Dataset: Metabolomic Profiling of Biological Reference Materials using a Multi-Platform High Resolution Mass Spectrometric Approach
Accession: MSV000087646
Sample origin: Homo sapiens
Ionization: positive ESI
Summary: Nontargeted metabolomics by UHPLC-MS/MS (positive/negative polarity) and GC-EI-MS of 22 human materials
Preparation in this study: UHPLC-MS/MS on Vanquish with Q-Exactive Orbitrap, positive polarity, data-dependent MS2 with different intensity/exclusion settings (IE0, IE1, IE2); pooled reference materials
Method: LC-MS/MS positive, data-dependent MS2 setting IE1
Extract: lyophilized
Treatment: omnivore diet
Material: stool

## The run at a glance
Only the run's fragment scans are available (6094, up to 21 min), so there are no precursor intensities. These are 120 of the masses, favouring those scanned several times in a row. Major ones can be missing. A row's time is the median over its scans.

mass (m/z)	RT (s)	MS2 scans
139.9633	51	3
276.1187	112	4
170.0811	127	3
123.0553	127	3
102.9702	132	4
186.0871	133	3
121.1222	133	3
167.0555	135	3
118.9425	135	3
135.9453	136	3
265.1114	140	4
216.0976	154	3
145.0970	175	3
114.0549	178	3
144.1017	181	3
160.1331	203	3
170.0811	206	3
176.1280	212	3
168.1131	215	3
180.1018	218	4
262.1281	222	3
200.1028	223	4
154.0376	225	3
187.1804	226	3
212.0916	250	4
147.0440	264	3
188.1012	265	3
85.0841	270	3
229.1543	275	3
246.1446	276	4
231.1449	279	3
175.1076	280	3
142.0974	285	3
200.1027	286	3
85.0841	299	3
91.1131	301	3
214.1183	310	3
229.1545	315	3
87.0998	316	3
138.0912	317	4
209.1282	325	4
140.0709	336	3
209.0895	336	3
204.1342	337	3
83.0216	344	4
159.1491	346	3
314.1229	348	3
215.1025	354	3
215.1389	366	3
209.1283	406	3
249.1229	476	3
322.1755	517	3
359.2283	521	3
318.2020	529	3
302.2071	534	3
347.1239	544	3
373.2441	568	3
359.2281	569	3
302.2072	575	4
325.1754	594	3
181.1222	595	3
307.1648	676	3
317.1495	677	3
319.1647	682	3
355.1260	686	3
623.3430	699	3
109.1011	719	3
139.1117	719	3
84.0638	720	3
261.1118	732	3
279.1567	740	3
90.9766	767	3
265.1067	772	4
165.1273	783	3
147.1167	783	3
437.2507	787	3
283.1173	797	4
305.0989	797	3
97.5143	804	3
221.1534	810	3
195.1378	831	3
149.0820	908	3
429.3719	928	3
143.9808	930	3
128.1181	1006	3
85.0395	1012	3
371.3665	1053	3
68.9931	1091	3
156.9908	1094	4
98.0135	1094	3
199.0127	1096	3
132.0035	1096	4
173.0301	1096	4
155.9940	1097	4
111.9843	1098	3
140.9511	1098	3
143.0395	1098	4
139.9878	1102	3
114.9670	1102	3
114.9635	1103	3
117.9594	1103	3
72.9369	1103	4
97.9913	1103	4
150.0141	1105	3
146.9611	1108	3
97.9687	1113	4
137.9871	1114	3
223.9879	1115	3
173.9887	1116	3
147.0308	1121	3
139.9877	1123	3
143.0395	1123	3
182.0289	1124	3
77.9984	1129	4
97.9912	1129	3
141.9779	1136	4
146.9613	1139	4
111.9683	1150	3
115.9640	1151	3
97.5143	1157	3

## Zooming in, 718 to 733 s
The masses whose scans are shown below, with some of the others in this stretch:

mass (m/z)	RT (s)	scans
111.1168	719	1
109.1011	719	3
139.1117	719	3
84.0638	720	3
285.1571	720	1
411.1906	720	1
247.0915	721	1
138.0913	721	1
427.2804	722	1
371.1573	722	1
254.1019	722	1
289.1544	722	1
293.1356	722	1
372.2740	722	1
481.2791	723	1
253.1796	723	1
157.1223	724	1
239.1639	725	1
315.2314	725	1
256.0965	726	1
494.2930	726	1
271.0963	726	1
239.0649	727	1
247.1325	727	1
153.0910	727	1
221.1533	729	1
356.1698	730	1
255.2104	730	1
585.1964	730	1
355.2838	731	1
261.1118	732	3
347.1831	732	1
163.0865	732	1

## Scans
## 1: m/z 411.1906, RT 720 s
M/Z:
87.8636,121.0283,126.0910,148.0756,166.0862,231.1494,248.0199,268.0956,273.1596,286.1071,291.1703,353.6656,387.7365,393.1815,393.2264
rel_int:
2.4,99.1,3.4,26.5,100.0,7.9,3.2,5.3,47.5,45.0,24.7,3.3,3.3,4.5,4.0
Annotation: Likely formula C23H26N2O5 ([M+H]+, ion C23H27N2O5+).
Fragment ions:
- 393.1815 C23H25N2O4+ (H2O lost)
- 291.1703 C16H23N2O3+
- 286.1071 C16H16NO4+
- 273.1596 C16H21N2O2+
- 231.1494 C14H19N2O+
- 166.0862 C9H12NO2+
- 148.0756 C9H10NO+
- 121.0283 C7H5O2+

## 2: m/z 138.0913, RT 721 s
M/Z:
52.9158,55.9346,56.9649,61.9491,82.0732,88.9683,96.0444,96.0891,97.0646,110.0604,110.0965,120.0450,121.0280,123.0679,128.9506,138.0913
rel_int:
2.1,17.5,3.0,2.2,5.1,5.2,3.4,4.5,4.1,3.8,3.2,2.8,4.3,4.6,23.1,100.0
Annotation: Likely formula C8H11NO ([M+H]+, ion C8H12NO+).

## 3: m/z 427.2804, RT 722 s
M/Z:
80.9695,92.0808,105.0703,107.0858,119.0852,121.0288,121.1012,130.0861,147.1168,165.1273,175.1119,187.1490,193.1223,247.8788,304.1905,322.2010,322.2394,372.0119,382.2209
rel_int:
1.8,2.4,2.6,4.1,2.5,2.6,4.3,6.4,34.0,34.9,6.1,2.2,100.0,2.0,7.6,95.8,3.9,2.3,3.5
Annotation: Likely formula C22H35NO6 ([M+NH4]+, ion C22H39N2O6+).
Fragment ions:
- 322.2010 C18H28NO4+
- 193.1223 C12H17O2+
- 175.1119 C12H15O+
- 165.1273 C11H17O+
- 147.1168 C11H15+
- 130.0861 C6H12NO2+
- 121.1012 C9H13+
- 107.0858 C8H11+

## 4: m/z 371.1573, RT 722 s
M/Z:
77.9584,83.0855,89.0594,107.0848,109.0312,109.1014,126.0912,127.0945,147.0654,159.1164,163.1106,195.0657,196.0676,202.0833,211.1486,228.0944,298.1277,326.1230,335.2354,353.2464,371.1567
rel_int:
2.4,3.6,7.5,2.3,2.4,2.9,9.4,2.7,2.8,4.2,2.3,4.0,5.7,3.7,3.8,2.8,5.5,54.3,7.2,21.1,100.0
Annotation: Likely formula C18H24N2O5 ([M+Na]+, ion C18H24N2NaO5+). Another ion of the same compound would help confirm this.
Fragment ions:
- 371.1567 C18H24N2NaO5+ precursor
- 326.1230 C16H19N2NaO4+•
- 298.1277 C15H19N2NaO3+•
- 211.1486 C16H19+
- 202.0833 C10H13NNaO2+
- 195.0657 C10H11O4+
- 159.1164 C12H15+
- 147.0654 C6H11O4+
- 126.0912 C7H12NO+
- 109.1014 C8H13+
- 107.0848 C8H11+
- 83.0855 C6H11+

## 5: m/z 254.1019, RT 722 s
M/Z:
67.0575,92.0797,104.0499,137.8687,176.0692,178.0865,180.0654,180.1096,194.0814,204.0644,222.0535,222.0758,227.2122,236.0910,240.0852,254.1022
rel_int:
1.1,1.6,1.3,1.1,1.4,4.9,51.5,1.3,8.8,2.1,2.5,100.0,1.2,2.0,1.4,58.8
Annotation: Composition C12H16NO5+; not identified further.
Ranked candidates for C12H15NO5 [M+H]+:
- 8% COC(=O)CCc1c(C=O)[nH]c(C(=O)OC)c1C
- 5% methyl 2-cyano-5-(2-methoxy-5-oxofuran-2-yl)pentanoate, COC(=O)C(C#N)CCCC1(OC)C=CC(=O)O1
- 87% none of these
Fragment ions:
- 254.1022 C12H16NO5+ precursor
- 222.0758 C11H12NO4+ (CH4O lost)
- 194.0814 C10H12NO3+ (C2H4O2 lost)
- 180.0654 C9H10NO3+ (C3H6O2 lost)
- 178.0865 C10H12NO2+ (C2H4O3 lost)

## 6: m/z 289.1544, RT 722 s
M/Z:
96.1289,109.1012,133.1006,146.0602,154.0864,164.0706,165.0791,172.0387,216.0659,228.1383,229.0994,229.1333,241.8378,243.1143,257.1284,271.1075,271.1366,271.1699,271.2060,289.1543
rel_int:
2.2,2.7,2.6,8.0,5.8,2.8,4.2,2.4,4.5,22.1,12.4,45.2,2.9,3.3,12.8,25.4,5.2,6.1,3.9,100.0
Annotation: Likely formula C16H20N2O3 ([M+H]+, ion C16H21N2O3+).
Fragment ions:
- 289.1543 C16H21N2O3+ precursor
- 257.1284 C15H17N2O2+ (CH4O lost)
- 229.1333 C14H17N2O+ (C2H4O2 lost)
- 228.1383 C15H18NO+ (CH3NO2 lost)
- 216.0659 C12H10NO3+ (C4H11N lost)
- 172.0387 C10H6NO2+
- 164.0706 C9H10NO2+
- 154.0864 C8H12NO2+
- 146.0602 C9H8NO+
- 133.1006 C10H13+
- 109.1012 C8H13+

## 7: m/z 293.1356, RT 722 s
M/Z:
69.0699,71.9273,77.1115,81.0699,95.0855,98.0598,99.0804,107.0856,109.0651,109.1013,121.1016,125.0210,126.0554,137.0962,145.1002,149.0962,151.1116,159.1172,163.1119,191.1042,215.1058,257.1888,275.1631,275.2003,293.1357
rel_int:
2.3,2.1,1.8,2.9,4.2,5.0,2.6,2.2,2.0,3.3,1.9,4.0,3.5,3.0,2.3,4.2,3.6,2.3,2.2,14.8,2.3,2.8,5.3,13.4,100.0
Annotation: Ion formula probably C14H22NaO5+. The call may need more than this one scan.
Fragment ions:
- 293.1357 C14H22NaO5+ precursor
- 215.1058 C14H15O2+
- 191.1042 C10H16NaO2+
- 163.1119 C11H15O+
- 159.1172 C12H15+
- 151.1116 C10H15O+
- 149.0962 C10H13O+
- 145.1002 C11H13+
- 137.0962 C9H13O+
- 125.0210 C4H6NaO3+
- 121.1016 C9H13+
- 109.1013 C8H13+
- 109.0651 C7H9O+
- 107.0856 C8H11+
- 99.0804 C6H11O+
- 95.0855 C7H11+
- 81.0699 C6H9+
- 69.0699 C5H9+

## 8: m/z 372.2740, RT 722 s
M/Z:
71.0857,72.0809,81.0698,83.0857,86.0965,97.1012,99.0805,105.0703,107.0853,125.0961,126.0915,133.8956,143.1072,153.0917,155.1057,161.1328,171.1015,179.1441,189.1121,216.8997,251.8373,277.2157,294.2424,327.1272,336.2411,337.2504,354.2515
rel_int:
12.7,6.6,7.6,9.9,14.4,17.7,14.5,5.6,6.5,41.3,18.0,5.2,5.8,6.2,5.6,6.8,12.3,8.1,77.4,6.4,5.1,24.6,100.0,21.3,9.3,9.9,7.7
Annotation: Ion formula probably C20H38NO5+.
Fragment ions:
- 294.2424 C18H32NO2+ (C2H6O3 lost)
- 277.2157 C18H29O2+
- 189.1121 C9H17O4+
- 171.1015 C9H15O3+
- 161.1328 C12H17+
- 155.1057 C9H15O2+
- 153.0917 C9H13O2+
- 143.1072 C8H15O2+
- 126.0915 C7H12NO+
- 125.0961 C8H13O+
- 107.0853 C8H11+
- 105.0703 C8H9+
- 99.0805 C6H11O+
- 97.1012 C7H13+
- 86.0965 C5H12N+
- 83.0857 C6H11+
- 81.0698 C6H9+
- 72.0809 C4H10N+
- 71.0857 C5H11+

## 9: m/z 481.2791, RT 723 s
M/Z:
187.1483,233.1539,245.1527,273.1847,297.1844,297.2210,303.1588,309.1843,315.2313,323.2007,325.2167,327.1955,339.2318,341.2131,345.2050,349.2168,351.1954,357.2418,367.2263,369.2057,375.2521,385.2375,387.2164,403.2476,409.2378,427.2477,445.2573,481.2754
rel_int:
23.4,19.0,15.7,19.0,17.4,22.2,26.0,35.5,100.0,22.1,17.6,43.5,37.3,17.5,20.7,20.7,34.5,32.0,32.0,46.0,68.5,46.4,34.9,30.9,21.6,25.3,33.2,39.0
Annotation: Ion formula probably C26H41O8+.
Fragment ions:
- 481.2754 C26H41O8+ precursor
- 445.2573 C26H37O6+ (2 H2O lost)
- 427.2477 C26H35O5+ (3 H2O lost)
- 409.2378 C26H33O4+
- 403.2476 C24H35O5+ (C2H6O3 lost)
- 387.2164 C23H31O5+
- 385.2375 C24H33O4+
- 375.2521 C23H35O4+
- 369.2057 C23H29O4+
- 367.2263 C24H31O3+
- 357.2418 C23H33O3+
- 351.1954 C23H27O3+
- 349.2168 C24H29O2+
- 345.2050 C21H29O4+
- 339.2318 C23H31O2+
- 315.2313 C21H31O2+
- 303.1588 C18H23O4+
- 297.2210 C21H29O+
- 273.1847 C18H25O2+
- 245.1527 C16H21O2+
- 233.1539 C15H21O2+
- 187.1483 C14H19+

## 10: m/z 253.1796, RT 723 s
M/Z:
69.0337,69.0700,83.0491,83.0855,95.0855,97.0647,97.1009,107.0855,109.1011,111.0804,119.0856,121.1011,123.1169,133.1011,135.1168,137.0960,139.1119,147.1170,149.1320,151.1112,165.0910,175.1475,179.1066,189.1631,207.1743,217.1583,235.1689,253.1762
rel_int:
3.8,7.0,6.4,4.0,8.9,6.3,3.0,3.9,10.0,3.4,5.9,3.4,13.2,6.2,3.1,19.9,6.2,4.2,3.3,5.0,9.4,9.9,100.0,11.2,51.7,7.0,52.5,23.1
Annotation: Level 3: related to the [M+H-H2O]+ ion of 2-(6-hydroxy-6-methyloctyl)-2H-furan-5-one, CCC(C)(O)CCCCCC1C=CC(=O)O1, with +C2H4O (+44.0262 Da). Ion formula C15H25O3+. The link is tentative.
Fragment ions:
- 235.1689 C15H23O2+ (H2O lost)
- 217.1583 C15H21O+ (2 H2O lost)
- 207.1743 C14H23O+ (CH2O2 lost)
- 179.1066 C11H15O2+ (C4H10O lost)
- 165.0910 C10H13O2+ (C5H12O lost)
- 151.1112 C10H15O+
- 149.1320 C11H17+
- 147.1170 C11H15+
- 139.1119 C9H15O+
- 137.0960 C9H13O+
- 135.1168 C10H15+
- 133.1011 C10H13+
- 123.1169 C9H15+
- 121.1011 C9H13+
- 119.0856 C9H11+
- 111.0804 C7H11O+
- 109.1011 C8H13+
- 107.0855 C8H11+
- 97.1009 C7H13+
- 95.0855 C7H11+
- 83.0855 C6H11+
- 83.0491 C5H7O+
- 69.0700 C5H9+

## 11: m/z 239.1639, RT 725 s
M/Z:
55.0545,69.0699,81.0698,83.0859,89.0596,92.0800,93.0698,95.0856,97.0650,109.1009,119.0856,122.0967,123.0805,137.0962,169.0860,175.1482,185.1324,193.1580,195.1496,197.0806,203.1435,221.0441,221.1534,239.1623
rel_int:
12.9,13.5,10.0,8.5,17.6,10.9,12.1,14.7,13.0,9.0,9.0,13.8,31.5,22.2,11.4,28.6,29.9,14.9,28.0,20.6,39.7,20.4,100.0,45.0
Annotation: Likely formula C14H22O3 ([M+H]+, ion C14H23O3+).
Ranked candidates for C14H22O3 [M+H]+:
- 16% 3,4-Dimethyl-5-pentyl-2-furanpropanoic acid, CCCCCc1oc(CCC(=O)O)c(C)c1C
- 11% 1-oxacyclopentadec-12-ene-2,15-dione, O=C1CC=CCCCCCCCCCC(=O)O1
- 5% 9-(5-oxocyclopenten-1-yl)nonanoic acid, O=C(O)CCCCCCCCC1=CCCC1=O
- 68% none of these
Fragment ions:
- 239.1623 C14H23O3+ precursor
- 221.1534 C14H21O2+ (H2O lost)
- 203.1435 C14H19O+ (2 H2O lost)
- 193.1580 C13H21O+ (CH2O2 lost)
- 185.1324 C14H17+ (3 H2O lost)
- 175.1482 C13H19+ (CH2O2 + H2O lost)
- 169.0860 C9H13O3+ (C5H10 lost)
- 137.0962 C9H13O+
- 123.0805 C8H11O+
- 119.0856 C9H11+
- 109.1009 C8H13+
- 97.0650 C6H9O+
- 95.0856 C7H11+
- 93.0698 C7H9+
- 83.0859 C6H11+
- 81.0698 C6H9+
- 69.0699 C5H9+
- 55.0545 C4H7+

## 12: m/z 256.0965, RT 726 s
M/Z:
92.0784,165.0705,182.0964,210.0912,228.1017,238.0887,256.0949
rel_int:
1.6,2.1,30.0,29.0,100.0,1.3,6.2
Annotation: Likely formula C15H13NO3 ([M+H]+, ion C15H14NO3+).
Ranked candidates for C15H13NO3 [M+H]+:
- 31% O=Cc1ccc2n1C(Cc1ccccc1)C(=O)OC2
- 69% none of these
Fragment ions:
- 256.0949 C15H14NO3+ precursor
- 228.1017 C14H14NO2+ (CO lost)
- 210.0912 C14H12NO+ (CH2O2 lost)
- 182.0964 C13H12N+ (C2H2O3 lost)

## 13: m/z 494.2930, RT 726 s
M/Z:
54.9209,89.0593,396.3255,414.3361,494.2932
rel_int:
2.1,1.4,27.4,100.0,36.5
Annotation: Likely formula C27H43NO5S ([M+H]+, ion C27H44NO5S+).
Ranked candidates for C27H43NO5S [M+H]+:
- 10% CC1CCC2C(C)C3CCC4C(CC5C4CC(=O)C4CC(OS(=O)(=O)O)CCC45C)C3CN2C1 (in silico)
- 3% CC1CCC2C(C)C3CCC4C(CC5C4CC(OS(=O)(=O)O)C4CC(=O)CCC45C)C3CN2C1 (in silico)
- 87% none of these
Fragment ions:
- 494.2932 C27H44NO5S+ precursor
- 414.3361 C27H44NO2+ (SO3 lost)
- 396.3255 C27H42NO+ (H2O4S lost)

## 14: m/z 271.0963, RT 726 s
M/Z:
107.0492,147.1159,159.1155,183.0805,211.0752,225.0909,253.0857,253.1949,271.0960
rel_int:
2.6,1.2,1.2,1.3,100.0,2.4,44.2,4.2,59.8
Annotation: Composition C16H15O4+; not identified further.
Fragment ions:
- 271.0960 C16H15O4+ precursor
- 253.0857 C16H13O3+ (H2O lost)
- 211.0752 C14H11O2+ (C2H4O2 lost)

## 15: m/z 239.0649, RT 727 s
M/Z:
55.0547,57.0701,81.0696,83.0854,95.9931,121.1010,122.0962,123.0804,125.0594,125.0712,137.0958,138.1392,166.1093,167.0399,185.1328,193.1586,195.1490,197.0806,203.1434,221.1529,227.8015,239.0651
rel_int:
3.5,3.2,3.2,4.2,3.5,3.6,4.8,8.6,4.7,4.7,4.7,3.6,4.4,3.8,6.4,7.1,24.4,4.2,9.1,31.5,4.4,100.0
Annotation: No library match. No formula scored well. Fragments with one fitting formula: 125.0712 C6H9N2O+, 125.0594 C7H9O2+, 81.0696 C6H9+, 57.0701 C4H9+, 55.0547 C4H7+.

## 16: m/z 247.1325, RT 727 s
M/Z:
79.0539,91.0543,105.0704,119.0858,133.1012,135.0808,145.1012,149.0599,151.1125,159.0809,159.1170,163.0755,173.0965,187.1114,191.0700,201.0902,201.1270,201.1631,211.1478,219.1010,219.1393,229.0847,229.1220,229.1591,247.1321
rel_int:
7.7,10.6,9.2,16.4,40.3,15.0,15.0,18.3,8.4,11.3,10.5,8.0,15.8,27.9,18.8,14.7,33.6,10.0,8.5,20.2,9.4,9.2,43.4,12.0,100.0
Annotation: Composition C15H19O3+; not identified further.
Fragment ions:
- 247.1321 C15H19O3+ precursor
- 229.1220 C15H17O2+ (H2O lost)
- 219.1010 C13H15O3+ (C2H4 lost)
- 201.1270 C14H17O+ (CH2O2 lost)
- 201.0902 C13H13O2+ (C2H6O lost)
- 191.0700 C11H11O3+ (C4H8 lost)
- 187.1114 C13H15O+ (C2H4O2 lost)
- 173.0965 C12H13O+ (C3H6O2 lost)
- 163.0755 C10H11O2+ (C5H8O lost)
- 159.1170 C12H15+ (C3H4O3 lost)
- 159.0809 C11H11O+ (C4H8O2 lost)
- 151.1125 C10H15O+ (C5H4O2 lost)
- 149.0599 C9H9O2+ (C6H10O lost)
- 145.1012 C11H13+
- 135.0808 C9H11O+
- 133.1012 C10H13+
- 119.0858 C9H11+
- 105.0704 C8H9+
- 91.0543 C7H7+
- 79.0539 C6H7+

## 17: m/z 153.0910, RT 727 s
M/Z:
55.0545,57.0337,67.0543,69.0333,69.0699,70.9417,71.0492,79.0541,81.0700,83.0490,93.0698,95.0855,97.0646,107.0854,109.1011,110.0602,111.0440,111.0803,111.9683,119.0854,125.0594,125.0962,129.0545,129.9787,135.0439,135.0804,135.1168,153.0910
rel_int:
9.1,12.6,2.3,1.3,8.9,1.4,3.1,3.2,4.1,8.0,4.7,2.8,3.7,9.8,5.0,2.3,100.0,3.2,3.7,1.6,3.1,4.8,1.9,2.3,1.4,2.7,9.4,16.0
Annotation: Composition C9H13O2+; not identified further.
Ranked candidates:
- 7% 2-Isopropyl-1,4-benzenediol, CC(C)c1cc(O)ccc1O as [M+H]+
- 3% 4-hydroxybut-2-enyl 3-methylbut-2-enoate, CC(C)=CC(=O)OCC=CCO as [M+H-H2O]+
- 90% none of these
Fragment ions:
- 153.0910 C9H13O2+ precursor
- 125.0962 C8H13O+ (CO lost)
- 111.0440 C6H7O2+ (C3H6 lost)
- 109.1011 C8H13+ (CO2 lost)
- 107.0854 C8H11+ (CH2O2 lost)
- 93.0698 C7H9+ (C2H4O2 lost)
- 83.0490 C5H7O+ (C4H6O lost)
- 81.0700 C6H9+ (C3H4O2 lost)
- 69.0699 C5H9+ (C4H4O2 lost)
- 57.0337 C3H5O+ (C6H8O lost)
- 55.0545 C4H7+ (C5H6O2 lost)

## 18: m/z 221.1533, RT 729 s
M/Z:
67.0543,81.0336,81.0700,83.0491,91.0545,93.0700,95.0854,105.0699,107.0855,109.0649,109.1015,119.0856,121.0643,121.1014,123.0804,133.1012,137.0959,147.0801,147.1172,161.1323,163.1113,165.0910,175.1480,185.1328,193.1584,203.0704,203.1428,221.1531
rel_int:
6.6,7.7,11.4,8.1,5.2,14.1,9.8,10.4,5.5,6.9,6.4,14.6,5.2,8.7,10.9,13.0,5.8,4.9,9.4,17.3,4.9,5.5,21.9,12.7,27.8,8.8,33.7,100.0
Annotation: Elutes with scan 11, and the two masses fit one molecule, C14H22O3, as [M+H]+ there and [M+H-H2O]+ here. So this ion is probably C14H21O2+.
Fragment ions:
- 221.1531 C14H21O2+ precursor
- 203.1428 C14H19O+ (H2O lost)
- 193.1584 C13H21O+ (CO lost)
- 185.1328 C14H17+ (2 H2O lost)
- 175.1480 C13H19+ (CH2O2 lost)
- 165.0910 C10H13O2+ (C4H8 lost)
- 163.1113 C11H15O+ (C3H6O lost)
- 161.1323 C12H17+ (C2H4O2 lost)
- 147.1172 C11H15+ (C3H6O2 lost)
- 147.0801 C10H11O+ (C4H10O lost)
- 137.0959 C9H13O+ (C5H8O lost)
- 133.1012 C10H13+ (C4H8O2 lost)
- 123.0804 C8H11O+ (C6H10O lost)
- 121.1014 C9H13+
- 121.0643 C8H9O+
- 119.0856 C9H11+
- 109.1015 C8H13+
- 109.0649 C7H9O+
- 107.0855 C8H11+
- 105.0699 C8H9+
- 95.0854 C7H11+
- 93.0700 C7H9+
- 91.0545 C7H7+
- 83.0491 C5H7O+
- 81.0700 C6H9+
- 81.0336 C5H5O+
- 67.0543 C5H7+

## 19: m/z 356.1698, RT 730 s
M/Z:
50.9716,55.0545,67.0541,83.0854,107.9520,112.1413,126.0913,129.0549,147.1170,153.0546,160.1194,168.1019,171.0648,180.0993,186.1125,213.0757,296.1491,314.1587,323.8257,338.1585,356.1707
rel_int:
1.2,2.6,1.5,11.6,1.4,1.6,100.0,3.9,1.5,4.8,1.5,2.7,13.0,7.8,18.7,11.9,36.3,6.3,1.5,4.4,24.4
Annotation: Composition C17H26NO7+; not identified further.
Fragment ions:
- 356.1707 C17H26NO7+ precursor
- 338.1585 C17H24NO6+ (H2O lost)
- 314.1587 C15H24NO6+ (C2H2O lost)
- 296.1491 C15H22NO5+ (C2H4O2 lost)
- 213.0757 C10H13O5+
- 186.1125 C9H16NO3+
- 171.0648 C8H11O4+
- 153.0546 C8H9O3+
- 126.0913 C7H12NO+
- 83.0854 C6H11+

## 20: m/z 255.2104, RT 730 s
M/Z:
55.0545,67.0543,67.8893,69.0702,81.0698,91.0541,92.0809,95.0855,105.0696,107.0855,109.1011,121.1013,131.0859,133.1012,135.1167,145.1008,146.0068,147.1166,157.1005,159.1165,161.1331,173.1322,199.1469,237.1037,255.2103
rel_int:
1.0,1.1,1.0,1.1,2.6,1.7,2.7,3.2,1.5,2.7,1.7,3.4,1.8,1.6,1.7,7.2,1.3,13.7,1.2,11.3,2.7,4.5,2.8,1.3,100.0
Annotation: Composition C19H27+; not identified further. Likely class: Steroids and steroid derivatives.
Fragment ions:
- 255.2103 C19H27+ precursor
- 173.1322 C13H17+ (C6H10 lost)
- 161.1331 C12H17+ (C7H10 lost)
- 159.1165 C12H15+ (C7H12 lost)
- 157.1005 C12H13+ (C7H14 lost)
- 147.1166 C11H15+
- 145.1008 C11H13+
- 135.1167 C10H15+
- 133.1012 C10H13+
- 131.0859 C10H11+
- 121.1013 C9H13+
- 109.1011 C8H13+
- 107.0855 C8H11+
- 105.0696 C8H9+
- 95.0855 C7H11+
- 91.0541 C7H7+
- 81.0698 C6H9+
- 69.0702 C5H9+
- 67.0543 C5H7+
- 55.0545 C4H7+

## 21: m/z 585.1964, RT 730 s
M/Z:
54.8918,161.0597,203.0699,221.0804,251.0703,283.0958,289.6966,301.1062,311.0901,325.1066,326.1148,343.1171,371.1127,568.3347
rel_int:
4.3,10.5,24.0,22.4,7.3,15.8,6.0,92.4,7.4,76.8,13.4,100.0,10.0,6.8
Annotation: Ion formula probably C30H33O12+.
Fragment ions:
- 371.1127 C20H19O7+
- 343.1171 C19H19O6+
- 326.1148 C19H18O5+•
- 325.1066 C19H17O5+
- 301.1062 C17H17O5+
- 283.0958 C17H15O4+
- 251.0703 C16H11O3+
- 221.0804 C12H13O4+
- 203.0699 C12H11O3+
- 161.0597 C10H9O2+

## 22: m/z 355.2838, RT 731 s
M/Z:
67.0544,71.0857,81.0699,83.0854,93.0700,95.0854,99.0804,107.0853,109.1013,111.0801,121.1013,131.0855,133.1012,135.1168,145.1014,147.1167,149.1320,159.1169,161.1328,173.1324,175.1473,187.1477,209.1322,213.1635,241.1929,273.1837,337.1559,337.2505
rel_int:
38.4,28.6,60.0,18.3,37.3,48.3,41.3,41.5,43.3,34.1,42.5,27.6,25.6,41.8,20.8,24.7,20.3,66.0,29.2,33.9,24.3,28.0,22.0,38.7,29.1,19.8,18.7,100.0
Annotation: Composition C21H39O4+; not identified further.
Fragment ions:
- 187.1477 C14H19+
- 175.1473 C13H19+
- 173.1324 C13H17+
- 161.1328 C12H17+
- 159.1169 C12H15+
- 149.1320 C11H17+
- 147.1167 C11H15+
- 145.1014 C11H13+
- 135.1168 C10H15+
- 133.1012 C10H13+
- 131.0855 C10H11+
- 121.1013 C9H13+
- 111.0801 C7H11O+
- 109.1013 C8H13+
- 107.0853 C8H11+
- 99.0804 C6H11O+
- 95.0854 C7H11+
- 93.0700 C7H9+
- 83.0854 C6H11+
- 81.0699 C6H9+
- 71.0857 C5H11+
- 67.0544 C5H7+

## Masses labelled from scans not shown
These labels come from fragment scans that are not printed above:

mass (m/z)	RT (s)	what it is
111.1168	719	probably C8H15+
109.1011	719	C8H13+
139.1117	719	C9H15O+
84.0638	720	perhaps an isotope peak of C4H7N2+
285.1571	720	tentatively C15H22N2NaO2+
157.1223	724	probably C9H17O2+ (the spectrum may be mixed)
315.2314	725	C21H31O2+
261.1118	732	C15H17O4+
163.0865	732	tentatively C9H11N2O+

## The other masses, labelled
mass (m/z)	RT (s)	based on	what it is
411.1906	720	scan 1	probably C23H26N2O5 [M+H]+
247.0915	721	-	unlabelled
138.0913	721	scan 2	probably C8H11NO [M+H]+
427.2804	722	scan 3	probably C22H35NO6 [M+NH4]+
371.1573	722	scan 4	probably C18H24N2O5 [M+Na]+
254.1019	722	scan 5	C12H16NO5+
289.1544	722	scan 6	probably C16H20N2O3 [M+H]+
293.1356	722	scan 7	tentatively C14H22NaO5+
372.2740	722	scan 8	tentatively C20H38NO5+
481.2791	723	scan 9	tentatively C26H41O8+
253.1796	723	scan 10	C15H25O3+
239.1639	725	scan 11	probably C14H22O3 [M+H]+
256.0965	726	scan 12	probably C15H13NO3 [M+H]+
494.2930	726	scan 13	probably C27H43NO5S [M+H]+
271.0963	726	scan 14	C16H15O4+
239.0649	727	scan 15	unlabelled
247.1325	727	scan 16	C15H19O3+
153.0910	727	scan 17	C9H13O2+
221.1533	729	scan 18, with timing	probably [M+H-H2O]+ of the molecule that gives 239.1639 (C14H22O3)
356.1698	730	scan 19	C17H26NO7+
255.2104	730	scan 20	C19H27+
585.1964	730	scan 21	tentatively C30H33O12+
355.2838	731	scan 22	C21H39O4+
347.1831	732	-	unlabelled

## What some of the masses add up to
- At 725 s, 2 masses probably come from one molecule, C14H22O3: 239.1639 [M+H]+ and 221.1533 [M+H-H2O]+.